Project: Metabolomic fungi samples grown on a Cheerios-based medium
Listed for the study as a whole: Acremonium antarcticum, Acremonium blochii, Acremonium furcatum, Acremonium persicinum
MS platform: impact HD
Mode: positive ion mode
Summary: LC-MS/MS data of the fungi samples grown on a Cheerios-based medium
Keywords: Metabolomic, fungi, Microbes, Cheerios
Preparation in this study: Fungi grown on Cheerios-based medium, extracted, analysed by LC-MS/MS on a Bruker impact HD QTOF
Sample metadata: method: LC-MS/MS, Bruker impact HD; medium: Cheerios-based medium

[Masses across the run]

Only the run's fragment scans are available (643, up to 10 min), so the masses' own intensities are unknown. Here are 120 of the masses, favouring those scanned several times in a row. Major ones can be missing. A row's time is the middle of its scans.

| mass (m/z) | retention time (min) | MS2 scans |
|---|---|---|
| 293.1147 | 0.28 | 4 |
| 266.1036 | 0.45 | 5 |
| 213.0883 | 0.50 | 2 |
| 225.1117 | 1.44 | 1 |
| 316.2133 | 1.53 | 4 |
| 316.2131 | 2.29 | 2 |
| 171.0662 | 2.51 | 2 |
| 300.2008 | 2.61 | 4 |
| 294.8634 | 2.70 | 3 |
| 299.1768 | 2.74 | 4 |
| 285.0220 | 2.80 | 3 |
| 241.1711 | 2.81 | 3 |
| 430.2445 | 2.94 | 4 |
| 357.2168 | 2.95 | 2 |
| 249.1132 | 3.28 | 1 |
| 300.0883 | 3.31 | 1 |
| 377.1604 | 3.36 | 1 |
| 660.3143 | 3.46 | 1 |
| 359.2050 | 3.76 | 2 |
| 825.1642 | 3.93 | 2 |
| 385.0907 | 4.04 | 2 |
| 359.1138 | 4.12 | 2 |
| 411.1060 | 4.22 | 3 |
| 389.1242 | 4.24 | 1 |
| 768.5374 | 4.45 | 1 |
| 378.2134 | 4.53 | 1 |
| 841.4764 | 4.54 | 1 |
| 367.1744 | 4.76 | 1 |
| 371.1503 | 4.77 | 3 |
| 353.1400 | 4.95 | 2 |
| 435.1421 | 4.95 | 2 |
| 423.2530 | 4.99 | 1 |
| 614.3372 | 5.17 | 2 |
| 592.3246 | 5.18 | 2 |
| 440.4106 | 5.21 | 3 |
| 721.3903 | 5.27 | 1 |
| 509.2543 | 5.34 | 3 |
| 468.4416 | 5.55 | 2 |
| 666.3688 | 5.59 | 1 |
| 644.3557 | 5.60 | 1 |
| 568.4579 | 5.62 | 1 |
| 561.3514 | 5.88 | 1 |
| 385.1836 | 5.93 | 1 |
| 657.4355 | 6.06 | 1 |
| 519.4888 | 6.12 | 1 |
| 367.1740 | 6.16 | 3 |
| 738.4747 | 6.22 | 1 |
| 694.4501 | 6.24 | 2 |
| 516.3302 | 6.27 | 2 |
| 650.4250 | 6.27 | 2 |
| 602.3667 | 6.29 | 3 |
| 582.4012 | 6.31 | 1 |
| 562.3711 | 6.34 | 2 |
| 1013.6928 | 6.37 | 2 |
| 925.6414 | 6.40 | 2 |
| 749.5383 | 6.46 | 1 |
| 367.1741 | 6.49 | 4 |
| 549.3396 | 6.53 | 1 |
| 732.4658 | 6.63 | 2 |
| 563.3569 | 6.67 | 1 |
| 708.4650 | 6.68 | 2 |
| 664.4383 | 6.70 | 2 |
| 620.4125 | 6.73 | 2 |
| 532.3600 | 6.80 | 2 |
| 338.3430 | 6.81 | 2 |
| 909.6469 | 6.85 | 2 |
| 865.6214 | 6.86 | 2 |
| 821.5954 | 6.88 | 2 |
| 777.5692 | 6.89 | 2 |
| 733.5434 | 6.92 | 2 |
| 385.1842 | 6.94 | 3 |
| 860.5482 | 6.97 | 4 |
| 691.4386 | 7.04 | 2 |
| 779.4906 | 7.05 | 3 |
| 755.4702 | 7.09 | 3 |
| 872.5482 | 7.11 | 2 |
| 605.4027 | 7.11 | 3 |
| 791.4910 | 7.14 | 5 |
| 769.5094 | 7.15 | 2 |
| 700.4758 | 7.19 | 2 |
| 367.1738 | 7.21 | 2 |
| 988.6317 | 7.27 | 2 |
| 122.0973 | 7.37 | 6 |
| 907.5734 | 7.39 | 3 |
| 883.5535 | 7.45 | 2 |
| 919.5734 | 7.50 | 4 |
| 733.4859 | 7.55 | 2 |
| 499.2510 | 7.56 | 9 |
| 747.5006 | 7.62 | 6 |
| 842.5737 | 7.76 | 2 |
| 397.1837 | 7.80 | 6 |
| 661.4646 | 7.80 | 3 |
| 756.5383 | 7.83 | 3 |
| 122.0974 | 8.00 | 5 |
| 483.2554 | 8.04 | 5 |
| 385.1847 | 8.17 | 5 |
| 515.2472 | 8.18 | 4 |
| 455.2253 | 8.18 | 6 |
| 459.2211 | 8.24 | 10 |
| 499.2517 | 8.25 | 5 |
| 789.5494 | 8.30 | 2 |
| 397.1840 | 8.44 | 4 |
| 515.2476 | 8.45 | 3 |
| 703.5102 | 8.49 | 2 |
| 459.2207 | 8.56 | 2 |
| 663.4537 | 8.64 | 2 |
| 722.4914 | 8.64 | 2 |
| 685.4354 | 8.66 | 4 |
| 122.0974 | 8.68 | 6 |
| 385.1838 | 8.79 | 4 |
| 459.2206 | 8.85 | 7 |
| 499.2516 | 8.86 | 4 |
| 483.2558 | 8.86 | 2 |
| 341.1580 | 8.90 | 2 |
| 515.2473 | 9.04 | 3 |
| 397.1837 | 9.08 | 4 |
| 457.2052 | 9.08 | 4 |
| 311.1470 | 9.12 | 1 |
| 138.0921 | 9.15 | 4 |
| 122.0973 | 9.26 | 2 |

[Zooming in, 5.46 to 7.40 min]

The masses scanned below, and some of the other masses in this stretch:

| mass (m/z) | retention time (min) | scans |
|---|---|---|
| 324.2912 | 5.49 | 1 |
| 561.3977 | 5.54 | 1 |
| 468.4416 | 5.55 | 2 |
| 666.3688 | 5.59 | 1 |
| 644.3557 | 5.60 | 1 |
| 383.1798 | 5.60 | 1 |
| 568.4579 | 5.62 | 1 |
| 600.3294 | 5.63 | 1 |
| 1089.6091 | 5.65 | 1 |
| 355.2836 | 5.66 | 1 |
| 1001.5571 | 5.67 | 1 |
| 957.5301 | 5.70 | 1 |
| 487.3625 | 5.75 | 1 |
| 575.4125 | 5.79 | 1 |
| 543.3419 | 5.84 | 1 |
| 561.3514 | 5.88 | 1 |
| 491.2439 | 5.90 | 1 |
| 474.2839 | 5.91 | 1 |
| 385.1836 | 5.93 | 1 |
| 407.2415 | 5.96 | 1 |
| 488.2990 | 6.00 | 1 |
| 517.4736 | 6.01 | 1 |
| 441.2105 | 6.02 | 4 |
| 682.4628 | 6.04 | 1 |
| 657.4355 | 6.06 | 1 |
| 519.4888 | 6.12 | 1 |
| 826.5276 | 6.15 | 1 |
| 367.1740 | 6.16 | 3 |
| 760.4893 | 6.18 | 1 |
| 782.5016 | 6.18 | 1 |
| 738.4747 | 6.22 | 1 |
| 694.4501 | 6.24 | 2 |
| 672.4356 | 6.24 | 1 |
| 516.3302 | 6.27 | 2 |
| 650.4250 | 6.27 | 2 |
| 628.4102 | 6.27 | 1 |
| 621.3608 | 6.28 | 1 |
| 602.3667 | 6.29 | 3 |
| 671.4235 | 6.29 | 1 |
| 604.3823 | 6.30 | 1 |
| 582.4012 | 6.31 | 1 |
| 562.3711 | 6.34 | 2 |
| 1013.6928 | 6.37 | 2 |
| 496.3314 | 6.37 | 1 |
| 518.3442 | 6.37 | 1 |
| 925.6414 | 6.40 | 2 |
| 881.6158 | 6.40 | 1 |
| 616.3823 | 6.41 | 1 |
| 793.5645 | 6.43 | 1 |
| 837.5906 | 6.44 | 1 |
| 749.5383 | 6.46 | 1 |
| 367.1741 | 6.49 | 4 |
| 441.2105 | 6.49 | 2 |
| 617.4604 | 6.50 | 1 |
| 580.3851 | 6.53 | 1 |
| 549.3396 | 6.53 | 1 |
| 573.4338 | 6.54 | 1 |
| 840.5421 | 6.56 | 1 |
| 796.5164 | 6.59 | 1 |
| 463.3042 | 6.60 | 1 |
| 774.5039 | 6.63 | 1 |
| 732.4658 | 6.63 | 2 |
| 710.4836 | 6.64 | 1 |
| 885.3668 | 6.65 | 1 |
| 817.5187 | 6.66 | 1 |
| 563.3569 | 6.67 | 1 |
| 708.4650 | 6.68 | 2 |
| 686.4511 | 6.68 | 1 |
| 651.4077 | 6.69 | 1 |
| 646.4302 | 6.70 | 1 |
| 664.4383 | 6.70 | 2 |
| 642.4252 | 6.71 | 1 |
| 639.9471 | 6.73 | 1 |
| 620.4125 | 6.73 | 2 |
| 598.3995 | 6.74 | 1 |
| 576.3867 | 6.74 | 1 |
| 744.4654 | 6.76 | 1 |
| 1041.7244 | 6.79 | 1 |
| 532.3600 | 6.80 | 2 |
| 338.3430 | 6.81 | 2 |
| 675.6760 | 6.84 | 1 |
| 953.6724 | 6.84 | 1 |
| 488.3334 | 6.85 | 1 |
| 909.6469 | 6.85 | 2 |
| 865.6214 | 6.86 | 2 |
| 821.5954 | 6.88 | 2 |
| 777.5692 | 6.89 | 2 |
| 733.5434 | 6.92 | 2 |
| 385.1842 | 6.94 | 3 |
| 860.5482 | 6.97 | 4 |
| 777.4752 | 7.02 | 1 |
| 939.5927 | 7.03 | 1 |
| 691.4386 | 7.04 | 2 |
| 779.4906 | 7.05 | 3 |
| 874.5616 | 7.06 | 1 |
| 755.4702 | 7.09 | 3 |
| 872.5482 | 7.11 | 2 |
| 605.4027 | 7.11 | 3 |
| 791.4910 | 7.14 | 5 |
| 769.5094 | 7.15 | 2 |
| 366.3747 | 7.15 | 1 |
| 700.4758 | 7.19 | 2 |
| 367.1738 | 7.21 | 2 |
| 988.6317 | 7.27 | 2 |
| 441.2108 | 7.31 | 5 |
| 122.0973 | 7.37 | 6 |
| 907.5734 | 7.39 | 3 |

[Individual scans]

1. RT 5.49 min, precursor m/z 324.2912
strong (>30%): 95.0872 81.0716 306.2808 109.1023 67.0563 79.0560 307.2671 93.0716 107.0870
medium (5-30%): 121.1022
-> Ion C20H38NO2+, likely [M+H]+ of C20H37NO2; structure open.
Fragment ions: 95.0872 C7H11+; 107.0870 C8H11+; 109.1023 C8H13+; 121.1022 C9H13+; 306.2808 C20H36NO+ loss of H2O; 307.2671 C20H35O2+ loss of NH3

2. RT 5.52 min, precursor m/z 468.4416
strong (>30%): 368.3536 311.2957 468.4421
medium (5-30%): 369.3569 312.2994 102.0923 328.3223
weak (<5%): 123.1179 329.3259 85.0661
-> [M+H]+ of C29H57NO3; a weak lead is CCCCCCCCCCCCCCCCCC(=O)OCCN1C(C)(C)CC(O)CC1(C)C or something close to it. Likely class: Fatty Acyls.
Fragment ions: 102.0923 C5H12NO+; 123.1179 C9H15+; 311.2957 C20H39O2+; 328.3223 C20H42NO2+; 368.3536 C23H46NO2+; 468.4421 C29H58NO3+ precursor

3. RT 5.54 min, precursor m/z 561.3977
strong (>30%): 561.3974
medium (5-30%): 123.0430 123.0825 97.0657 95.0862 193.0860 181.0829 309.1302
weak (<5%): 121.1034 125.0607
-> Low-mass fragments fit 97.0657 C6H9O+, 95.0862 C7H11+.

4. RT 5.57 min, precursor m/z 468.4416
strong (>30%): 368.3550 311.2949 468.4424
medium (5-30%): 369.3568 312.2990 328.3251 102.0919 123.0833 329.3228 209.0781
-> Ion formula probably C29H58NO3+. A better scan would help confirm this.
Fragment ions: 102.0919 C5H12NO+; 311.2949 C20H39O2+; 328.3251 C20H42NO2+; 368.3550 C23H46NO2+; 468.4424 C29H58NO3+ precursor

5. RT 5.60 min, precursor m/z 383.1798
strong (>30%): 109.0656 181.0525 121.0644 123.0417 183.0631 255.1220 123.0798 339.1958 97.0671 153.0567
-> Low-mass fragments fit 153.0567 C8H9O3+.

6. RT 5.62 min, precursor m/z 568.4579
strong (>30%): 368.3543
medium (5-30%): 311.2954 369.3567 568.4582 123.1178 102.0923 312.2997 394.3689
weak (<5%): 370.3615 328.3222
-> Ion C33H62NO6+, likely [M+H]+ of C33H61NO6; structure open.
Fragment ions: 102.0923 C5H12NO+; 123.1178 C9H15+; 311.2954 C20H39O2+; 368.3543 C23H46NO2+; 394.3689 C25H48NO2+; 568.4582 C33H62NO6+ precursor
Structure candidates for C33H61NO6 [M+H]+, most likely first: CCCCCCCCCCCCCCCCCC(=O)OCCN1C(C)(C)CC(OC(=O)CCC(=O)O)CC1(C)C (in silico) (0.21); none of these (0.79)

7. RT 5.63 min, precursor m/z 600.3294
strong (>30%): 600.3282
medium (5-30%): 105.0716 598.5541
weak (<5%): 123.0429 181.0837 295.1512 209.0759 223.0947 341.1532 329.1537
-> No confident match or formula.

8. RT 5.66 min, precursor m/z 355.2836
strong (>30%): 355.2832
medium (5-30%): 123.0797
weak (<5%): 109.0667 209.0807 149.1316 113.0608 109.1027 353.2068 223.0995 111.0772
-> Low-mass fragments fit 113.0608 C6H9O2+, 109.1027 C8H13+.

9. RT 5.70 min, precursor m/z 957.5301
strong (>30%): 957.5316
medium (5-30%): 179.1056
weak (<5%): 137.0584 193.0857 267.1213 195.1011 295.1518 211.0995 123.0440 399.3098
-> No annotation.

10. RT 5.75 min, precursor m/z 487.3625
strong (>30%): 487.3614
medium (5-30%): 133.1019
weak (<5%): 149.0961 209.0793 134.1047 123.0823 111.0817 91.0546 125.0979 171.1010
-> Low-mass fragments fit 133.1019 C10H13+, 125.0979 C8H13O+, 111.0817 C7H11O+, 91.0546 C7H7+.

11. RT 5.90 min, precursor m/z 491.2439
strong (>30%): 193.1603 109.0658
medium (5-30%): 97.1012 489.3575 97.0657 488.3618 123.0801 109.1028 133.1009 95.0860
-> Low-mass fragments fit 109.1028 C8H13+, 109.0658 C7H9O+, 97.1012 C7H13+, 97.0657 C6H9O+, 95.0860 C7H11+.

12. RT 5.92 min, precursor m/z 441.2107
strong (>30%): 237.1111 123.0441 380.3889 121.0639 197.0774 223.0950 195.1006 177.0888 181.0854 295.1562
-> Ion formula probably C20H34NaO9+. A better scan would help confirm this.
Fragment ions: 121.0639 C6H10NaO+; 177.0888 C9H14NaO2+; 181.0854 C8H14NaO3+; 195.1006 C9H16NaO3+; 223.0950 C10H16NaO4+; 295.1562 C16H23O5+

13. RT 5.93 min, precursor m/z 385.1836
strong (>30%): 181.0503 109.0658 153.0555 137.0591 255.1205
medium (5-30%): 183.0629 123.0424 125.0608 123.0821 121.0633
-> Low-mass fragments fit 125.0608 C7H9O2+, 123.0821 C8H11O+, 109.0658 C7H9O+.

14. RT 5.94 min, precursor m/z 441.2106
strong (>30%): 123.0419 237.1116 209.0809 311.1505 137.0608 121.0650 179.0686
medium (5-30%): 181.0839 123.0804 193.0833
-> Ion C20H34NaO9+, likely [M+Na]+ of C20H34O9; structure open. A better scan would help confirm this.
Fragment ions: 121.0650 C8H9O+; 123.0804 C8H11O+; 179.0686 C8H12NaO3+; 181.0839 C8H14NaO3+

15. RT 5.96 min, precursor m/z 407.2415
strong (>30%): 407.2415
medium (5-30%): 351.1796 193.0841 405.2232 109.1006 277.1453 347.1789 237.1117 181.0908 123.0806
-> Ion formula probably C21H36NaO6+.
Fragment ions: 123.0806 C8H11O+; 193.0841 C9H14NaO3+; 351.1796 C17H28NaO6+ loss of C4H8; 407.2415 C21H36NaO6+ precursor

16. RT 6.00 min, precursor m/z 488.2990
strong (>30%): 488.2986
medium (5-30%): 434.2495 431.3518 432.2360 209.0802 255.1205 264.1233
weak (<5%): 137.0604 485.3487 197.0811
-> Ion formula probably C26H43NNaO6+. A better scan would help confirm this.

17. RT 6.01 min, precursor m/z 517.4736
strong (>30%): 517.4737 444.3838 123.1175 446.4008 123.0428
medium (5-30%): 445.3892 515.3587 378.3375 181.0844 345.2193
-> Low-mass fragments fit 123.1175 C9H15+.

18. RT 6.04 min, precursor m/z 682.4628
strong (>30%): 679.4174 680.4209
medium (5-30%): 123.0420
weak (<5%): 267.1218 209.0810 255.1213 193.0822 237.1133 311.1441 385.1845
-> Ion formula probably C36H64N3O9+. A better scan would help confirm this. Much of the strong signal is not assigned to this ion.

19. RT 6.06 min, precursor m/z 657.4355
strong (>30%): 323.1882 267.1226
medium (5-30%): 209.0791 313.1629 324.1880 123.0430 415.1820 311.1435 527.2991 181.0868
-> Ion formula probably C39H61O8+. A better scan would help confirm this.

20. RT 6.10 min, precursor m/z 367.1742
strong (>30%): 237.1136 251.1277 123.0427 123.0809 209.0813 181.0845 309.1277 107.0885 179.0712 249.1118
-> Ion formula probably C19H27O7+. A better scan would help confirm this.

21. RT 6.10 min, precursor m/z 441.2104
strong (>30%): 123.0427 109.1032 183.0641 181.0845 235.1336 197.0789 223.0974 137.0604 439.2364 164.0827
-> Ion C20H34NaO9+, likely [M+Na]+ of C20H34O9; structure open. A better scan would help confirm this.
Fragment ions: 181.0845 C8H14NaO3+; 183.0641 C7H12NaO4+; 197.0789 C8H14NaO4+; 223.0974 C12H15O4+

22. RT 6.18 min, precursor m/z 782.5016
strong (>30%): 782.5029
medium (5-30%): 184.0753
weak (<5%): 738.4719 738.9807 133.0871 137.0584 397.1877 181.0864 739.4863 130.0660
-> Low-mass fragments fit 133.0871 C6H13O3+, 130.0660 C9H8N+. Commonly read as 133.0871 (polyethylene glycol unit), 130.0660 (indole methylene), though other structures fit.

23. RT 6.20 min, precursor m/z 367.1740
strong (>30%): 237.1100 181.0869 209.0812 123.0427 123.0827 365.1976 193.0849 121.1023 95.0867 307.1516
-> Ion formula probably C19H27O7+. A better scan would help confirm this.

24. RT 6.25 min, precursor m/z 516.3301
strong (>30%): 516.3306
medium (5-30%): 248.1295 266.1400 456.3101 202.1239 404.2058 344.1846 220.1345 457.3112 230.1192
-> Ion C28H47NNaO6+, likely [M+Na]+ of C28H47NO6; structure open.
Fragment ions: 202.1239 C13H16NO+; 220.1345 C13H18NO2+; 230.1192 C14H16NO2+; 248.1295 C14H18NO3+; 266.1400 C14H20NO4+; 344.1846 C18H27NNaO4+; 404.2058 C20H31NNaO6+; 456.3101 C26H43NNaO4+ loss of C2H4O2; 516.3306 C28H47NNaO6+ precursor

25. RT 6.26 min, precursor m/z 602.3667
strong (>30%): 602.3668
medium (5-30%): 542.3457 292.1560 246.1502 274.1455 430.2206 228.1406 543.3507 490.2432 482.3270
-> Ion formula probably C32H53NNaO8+.
Fragment ions: 228.1406 C15H18NO+; 246.1502 C15H20NO2+; 274.1455 C16H20NO3+; 292.1560 C16H22NO4+; 430.2206 C22H33NNaO6+; 490.2432 C24H37NNaO8+; 542.3457 C30H49NNaO6+ loss of C2H4O2; 602.3668 C32H53NNaO8+ precursor

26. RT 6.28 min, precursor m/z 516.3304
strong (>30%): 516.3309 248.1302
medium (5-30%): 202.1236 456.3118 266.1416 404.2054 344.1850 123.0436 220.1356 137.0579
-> Ion C28H47NNaO6+, likely [M+Na]+ of C28H47NO6; structure open.
Fragment ions: 202.1236 C13H16NO+; 220.1356 C13H18NO2+; 248.1302 C14H18NO3+; 266.1416 C14H20NO4+; 344.1850 C18H27NNaO4+; 404.2054 C20H31NNaO6+; 456.3118 C26H43NNaO4+ loss of C2H4O2; 516.3309 C28H47NNaO6+ precursor

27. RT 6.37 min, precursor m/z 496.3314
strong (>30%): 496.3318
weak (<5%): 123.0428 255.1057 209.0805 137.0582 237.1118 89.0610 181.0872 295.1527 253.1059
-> Ion formula probably C27H46NO7+. The call may need more than this one scan.

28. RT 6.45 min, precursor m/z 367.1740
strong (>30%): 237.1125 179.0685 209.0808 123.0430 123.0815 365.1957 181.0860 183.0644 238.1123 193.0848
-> Ion formula probably C19H27O7+. A better scan would help confirm this.

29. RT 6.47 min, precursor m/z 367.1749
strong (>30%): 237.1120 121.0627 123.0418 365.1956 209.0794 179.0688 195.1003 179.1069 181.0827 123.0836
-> Ion formula probably C19H27O7+. A better scan would help confirm this.

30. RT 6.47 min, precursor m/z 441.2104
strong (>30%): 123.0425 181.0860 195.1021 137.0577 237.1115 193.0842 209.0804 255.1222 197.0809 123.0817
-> Ion C20H34NaO9+, likely [M+Na]+ of C20H34O9; structure open. A better scan would help confirm this.
Fragment ions: 123.0817 C8H11O+; 193.0842 C9H14NaO3+; 195.1021 C11H15O3+; 197.0809 C8H14NaO4+; 255.1222 C11H20NaO5+

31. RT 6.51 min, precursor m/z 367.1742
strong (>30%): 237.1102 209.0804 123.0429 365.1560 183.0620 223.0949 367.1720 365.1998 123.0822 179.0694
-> Ion formula probably C19H27O7+. A better scan would help confirm this.

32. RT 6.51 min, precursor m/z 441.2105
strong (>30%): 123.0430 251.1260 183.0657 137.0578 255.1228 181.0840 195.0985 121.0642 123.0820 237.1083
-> Ion C20H34NaO9+, likely [M+Na]+ of C20H34O9; structure open. A better scan would help confirm this.
Fragment ions: 121.0642 C6H10NaO+; 123.0820 C8H11O+; 181.0840 C8H14NaO3+; 183.0657 C9H11O4+; 251.1260 C12H20NaO4+; 255.1228 C11H20NaO5+

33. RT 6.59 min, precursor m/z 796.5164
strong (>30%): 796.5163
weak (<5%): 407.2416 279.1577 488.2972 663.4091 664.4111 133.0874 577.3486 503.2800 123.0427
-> Low-mass fragments fit 133.0874 C6H13O3+. Commonly read as 133.0874 (polyethylene glycol unit), though other structures fit.

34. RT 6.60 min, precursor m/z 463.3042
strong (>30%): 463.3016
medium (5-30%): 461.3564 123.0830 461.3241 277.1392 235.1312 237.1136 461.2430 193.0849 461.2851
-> Unassigned.

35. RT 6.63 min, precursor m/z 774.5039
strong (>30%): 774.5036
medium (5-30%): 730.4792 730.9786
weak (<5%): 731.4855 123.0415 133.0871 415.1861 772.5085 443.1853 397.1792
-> Ion formula probably C39H69N5NaO9+.

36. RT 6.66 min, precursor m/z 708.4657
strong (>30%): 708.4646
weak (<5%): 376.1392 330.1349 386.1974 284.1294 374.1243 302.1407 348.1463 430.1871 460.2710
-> Formula candidates: C37H67NNaO10+ 0.09.

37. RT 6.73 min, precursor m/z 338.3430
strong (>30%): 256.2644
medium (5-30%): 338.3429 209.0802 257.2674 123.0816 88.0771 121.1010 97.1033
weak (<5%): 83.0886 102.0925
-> Ion C22H44NO+, likely [M+H]+ of C22H43NO; structure open. A better scan would help confirm this.
Fragment ions: 88.0771 C4H10NO+; 102.0925 C5H12NO+; 123.0816 C8H11O+; 256.2644 C16H34NO+ loss of C6H10; 338.3429 C22H44NO+ precursor

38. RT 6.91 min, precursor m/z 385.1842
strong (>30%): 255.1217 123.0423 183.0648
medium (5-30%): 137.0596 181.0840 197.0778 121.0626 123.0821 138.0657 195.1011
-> Ion formula probably C17H30NaO8+.
Fragment ions: 121.0626 C6H10NaO+; 123.0821 C8H11O+; 181.0840 C8H14NaO3+; 183.0648 C7H12NaO4+; 195.1011 C9H16NaO3+; 255.1217 C11H20NaO5+

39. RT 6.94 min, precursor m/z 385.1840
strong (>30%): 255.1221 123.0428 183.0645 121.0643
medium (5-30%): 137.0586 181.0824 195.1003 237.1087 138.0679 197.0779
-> Ion formula probably C17H30NaO8+.
Fragment ions: 138.0679 C8H10O2+•; 183.0645 C7H12NaO4+; 195.1003 C9H16NaO3+; 255.1221 C11H20NaO5+

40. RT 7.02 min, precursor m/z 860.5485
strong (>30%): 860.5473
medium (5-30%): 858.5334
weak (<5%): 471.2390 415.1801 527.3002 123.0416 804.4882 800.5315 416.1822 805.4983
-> Mass differences fit C4H8 to 804.4882, C2H4O2 to 800.5315.

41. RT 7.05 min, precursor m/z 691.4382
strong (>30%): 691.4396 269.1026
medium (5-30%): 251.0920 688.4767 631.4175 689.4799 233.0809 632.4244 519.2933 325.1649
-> Ion C37H64NaO10+, likely [M+Na]+ of C37H64O10; structure open.
Fragment ions: 233.0809 C11H14NaO4+; 519.2933 C27H44NaO8+; 691.4396 C37H64NaO10+ precursor

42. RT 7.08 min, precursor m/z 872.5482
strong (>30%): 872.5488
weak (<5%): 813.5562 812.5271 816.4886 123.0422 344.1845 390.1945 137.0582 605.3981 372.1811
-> Mass differences fit C4H8 to 816.4886, C2H4O2 to 812.5271.

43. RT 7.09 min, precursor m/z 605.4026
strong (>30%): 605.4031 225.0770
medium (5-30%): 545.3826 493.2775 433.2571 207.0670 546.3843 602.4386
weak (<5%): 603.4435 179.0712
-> Ion formula probably C33H58NaO8+.
Fragment ions: 179.0712 C10H11O3+; 207.0670 C11H11O4+; 225.0770 C11H13O5+; 433.2571 C23H38NaO6+; 545.3826 C31H54NaO6+ loss of C2H4O2; 605.4031 C33H58NaO8+ precursor

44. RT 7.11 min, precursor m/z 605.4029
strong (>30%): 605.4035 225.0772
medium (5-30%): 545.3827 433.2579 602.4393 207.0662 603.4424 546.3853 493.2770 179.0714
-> Ion formula probably C33H58NaO8+.
Fragment ions: 179.0714 C10H11O3+; 207.0662 C11H11O4+; 225.0772 C11H13O5+; 433.2579 C23H38NaO6+; 545.3827 C31H54NaO6+ loss of C2H4O2; 605.4035 C33H58NaO8+ precursor

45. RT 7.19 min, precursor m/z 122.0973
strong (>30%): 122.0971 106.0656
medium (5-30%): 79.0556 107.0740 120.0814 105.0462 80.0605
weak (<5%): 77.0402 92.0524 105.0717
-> Ion C8H12N+, likely [M+H]+ of C8H11N; structure open.
Fragment ions: 79.0556 C6H7+ loss of C2H5N; 106.0656 C7H8N+ loss of CH4; 107.0740 C7H9N+•; 122.0971 C8H12N+ precursor
Structure candidates for C8H11N [M+H]+, most likely first: 2,4,6-Trimethylpyridine, Cc1cc(C)nc(C)c1 (0.21); 3,5-Xylidine, Cc1cc(C)cc(N)c1 (0.04); 2,3-Xylidine, Cc1cccc(N)c1C (0.03); 2,4-Dimethylaniline, Cc1ccc(N)c(C)c1 (0.03); none of these (0.69)

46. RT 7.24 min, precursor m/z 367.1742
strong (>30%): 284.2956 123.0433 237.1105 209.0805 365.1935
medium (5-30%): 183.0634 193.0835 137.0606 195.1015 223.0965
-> Ion formula probably C19H27O7+. A better scan would help confirm this.

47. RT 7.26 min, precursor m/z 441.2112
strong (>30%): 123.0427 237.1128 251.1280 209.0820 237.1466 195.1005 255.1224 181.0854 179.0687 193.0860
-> Probably not a sample metabolite as such: magnesium adduct ion, MgC17H34N2O8Na+.

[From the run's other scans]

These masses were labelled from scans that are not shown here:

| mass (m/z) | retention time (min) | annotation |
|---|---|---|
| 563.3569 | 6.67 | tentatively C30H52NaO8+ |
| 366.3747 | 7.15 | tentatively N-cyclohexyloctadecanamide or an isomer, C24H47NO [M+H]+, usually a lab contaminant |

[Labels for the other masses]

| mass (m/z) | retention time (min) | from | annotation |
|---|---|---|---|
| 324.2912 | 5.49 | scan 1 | probably C20H37NO2 [M+H]+ |
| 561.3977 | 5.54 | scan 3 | no label |
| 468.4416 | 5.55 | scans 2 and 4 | tentatively CCCCCCCCCCCCCCCCCC(=O)OCCN1C(C)(C)CC(O)CC1(C)C or an isomer, C29H57NO3 [M+H]+, usually a lab contaminant |
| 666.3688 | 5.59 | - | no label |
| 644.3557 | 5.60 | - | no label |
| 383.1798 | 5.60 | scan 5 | no label |
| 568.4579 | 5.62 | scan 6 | probably C33H61NO6 [M+H]+ |
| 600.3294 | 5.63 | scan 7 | no label |
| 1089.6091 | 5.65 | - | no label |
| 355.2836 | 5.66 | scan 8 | no label |
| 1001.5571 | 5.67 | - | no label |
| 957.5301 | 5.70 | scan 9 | no label |
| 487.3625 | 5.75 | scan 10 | no label |
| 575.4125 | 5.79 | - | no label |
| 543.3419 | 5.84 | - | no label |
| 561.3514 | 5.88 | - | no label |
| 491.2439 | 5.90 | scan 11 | no label |
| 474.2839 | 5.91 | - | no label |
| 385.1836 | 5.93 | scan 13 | no label |
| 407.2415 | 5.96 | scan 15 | tentatively C21H36NaO6+ |
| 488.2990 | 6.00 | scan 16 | tentatively C26H43NNaO6+ |
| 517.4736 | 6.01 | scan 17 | no label |
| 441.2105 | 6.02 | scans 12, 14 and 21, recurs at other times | probably C20H34O9 [M+Na]+ (perhaps background, or a peak's tail) |
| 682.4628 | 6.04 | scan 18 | tentatively C36H64N3O9+ (the spectrum may be mixed) |
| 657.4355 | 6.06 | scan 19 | tentatively C39H61O8+ |
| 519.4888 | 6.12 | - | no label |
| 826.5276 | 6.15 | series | probably an ethoxylated polymer, in a series with steps of C2H4O |
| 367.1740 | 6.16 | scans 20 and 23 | tentatively C19H27O7+ |
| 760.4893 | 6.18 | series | probably an ethoxylated polymer, in a series with steps of C2H4O |
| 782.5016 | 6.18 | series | probably an ethoxylated polymer, in a series with steps of C2H4O |
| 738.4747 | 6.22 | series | probably an ethoxylated polymer, in a series with steps of C2H4O |
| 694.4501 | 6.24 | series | probably an ethoxylated polymer, in a series with steps of C2H4O |
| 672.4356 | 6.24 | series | probably an ethoxylated polymer, in a series with steps of C2H4O |
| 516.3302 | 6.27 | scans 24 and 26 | probably C28H47NO6 [M+Na]+ |
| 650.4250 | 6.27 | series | probably an ethoxylated polymer, in a series with steps of C2H4O |
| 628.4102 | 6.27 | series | probably an ethoxylated polymer, in a series with steps of C2H4O |
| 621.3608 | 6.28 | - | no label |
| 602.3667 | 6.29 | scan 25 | tentatively C32H53NNaO8+ |
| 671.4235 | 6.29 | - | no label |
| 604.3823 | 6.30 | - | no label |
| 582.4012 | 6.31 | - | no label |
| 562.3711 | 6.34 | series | probably an ethoxylated polymer, in a series with steps of C2H4O |
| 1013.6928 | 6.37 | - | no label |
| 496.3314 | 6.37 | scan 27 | tentatively C27H46NO7+, in a PEG-type series, so probably a contaminant |
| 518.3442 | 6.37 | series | probably an ethoxylated polymer, in a series with steps of C2H4O |
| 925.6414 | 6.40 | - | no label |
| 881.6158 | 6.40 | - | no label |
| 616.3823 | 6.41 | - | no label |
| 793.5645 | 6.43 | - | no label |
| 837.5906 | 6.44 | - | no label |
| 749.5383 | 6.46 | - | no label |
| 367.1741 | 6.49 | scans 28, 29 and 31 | tentatively C19H27O7+ |
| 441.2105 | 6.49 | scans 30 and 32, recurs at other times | probably C20H34O9 [M+Na]+ (perhaps background, or a peak's tail) |
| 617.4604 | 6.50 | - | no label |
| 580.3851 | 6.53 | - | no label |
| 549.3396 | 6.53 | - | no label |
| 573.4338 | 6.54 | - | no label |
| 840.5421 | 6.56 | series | probably an ethoxylated polymer, in a series with steps of C2H4O |
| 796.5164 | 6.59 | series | probably an ethoxylated polymer, in a series with steps of C2H4O |
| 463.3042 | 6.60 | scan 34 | no label |
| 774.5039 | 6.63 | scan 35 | tentatively C39H69N5NaO9+ |
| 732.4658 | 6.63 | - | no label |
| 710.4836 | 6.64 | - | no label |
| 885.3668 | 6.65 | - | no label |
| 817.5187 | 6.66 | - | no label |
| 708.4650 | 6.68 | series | probably an ethoxylated polymer, in a series with steps of C2H4O |
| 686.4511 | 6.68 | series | probably an ethoxylated polymer, in a series with steps of C2H4O |
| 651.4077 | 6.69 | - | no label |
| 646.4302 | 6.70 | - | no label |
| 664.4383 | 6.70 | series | probably an ethoxylated polymer, in a series with steps of C2H4O |
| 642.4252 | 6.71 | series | probably an ethoxylated polymer, in a series with steps of C2H4O |
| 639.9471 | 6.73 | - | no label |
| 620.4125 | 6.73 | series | probably an ethoxylated polymer, in a series with steps of C2H4O |
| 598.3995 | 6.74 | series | probably an ethoxylated polymer, in a series with steps of C2H4O |
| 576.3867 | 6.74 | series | probably an ethoxylated polymer, in a series with steps of C2H4O |
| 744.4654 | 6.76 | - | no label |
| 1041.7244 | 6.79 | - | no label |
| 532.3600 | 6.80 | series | probably an ethoxylated polymer, in a series with steps of C2H4O |
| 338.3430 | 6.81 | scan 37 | probably C22H43NO [M+H]+ |
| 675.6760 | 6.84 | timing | probably [2M+H]+ of the molecule that gives 338.3430 (C22H43NO) |
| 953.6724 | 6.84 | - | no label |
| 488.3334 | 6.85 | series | probably an ethoxylated polymer, in a series with steps of C2H4O |
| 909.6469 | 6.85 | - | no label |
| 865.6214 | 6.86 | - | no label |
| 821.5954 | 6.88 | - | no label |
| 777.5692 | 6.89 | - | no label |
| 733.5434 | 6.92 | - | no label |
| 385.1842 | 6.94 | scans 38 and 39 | tentatively C17H30NaO8+ |
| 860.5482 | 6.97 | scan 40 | no label |
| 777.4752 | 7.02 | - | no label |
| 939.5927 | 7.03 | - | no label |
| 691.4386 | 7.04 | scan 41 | probably C37H64O10 [M+Na]+ |
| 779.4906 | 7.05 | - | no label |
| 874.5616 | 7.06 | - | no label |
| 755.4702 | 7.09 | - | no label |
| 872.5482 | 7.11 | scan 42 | no label |
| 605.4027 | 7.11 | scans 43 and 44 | tentatively C33H58NaO8+ |
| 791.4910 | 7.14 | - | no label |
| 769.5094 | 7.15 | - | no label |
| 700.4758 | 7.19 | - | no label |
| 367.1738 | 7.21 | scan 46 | tentatively C19H27O7+ |
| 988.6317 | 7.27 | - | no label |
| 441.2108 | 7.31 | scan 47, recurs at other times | probably a magnesium adduct ion (perhaps background, or a peak's tail) |
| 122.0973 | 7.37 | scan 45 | probably C8H11N [M+H]+ |
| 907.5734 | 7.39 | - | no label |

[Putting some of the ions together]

- At 6.81 min, 2 masses probably come from one molecule, C22H43NO: 338.3430 [M+H]+ and 675.6760 [2M+H]+.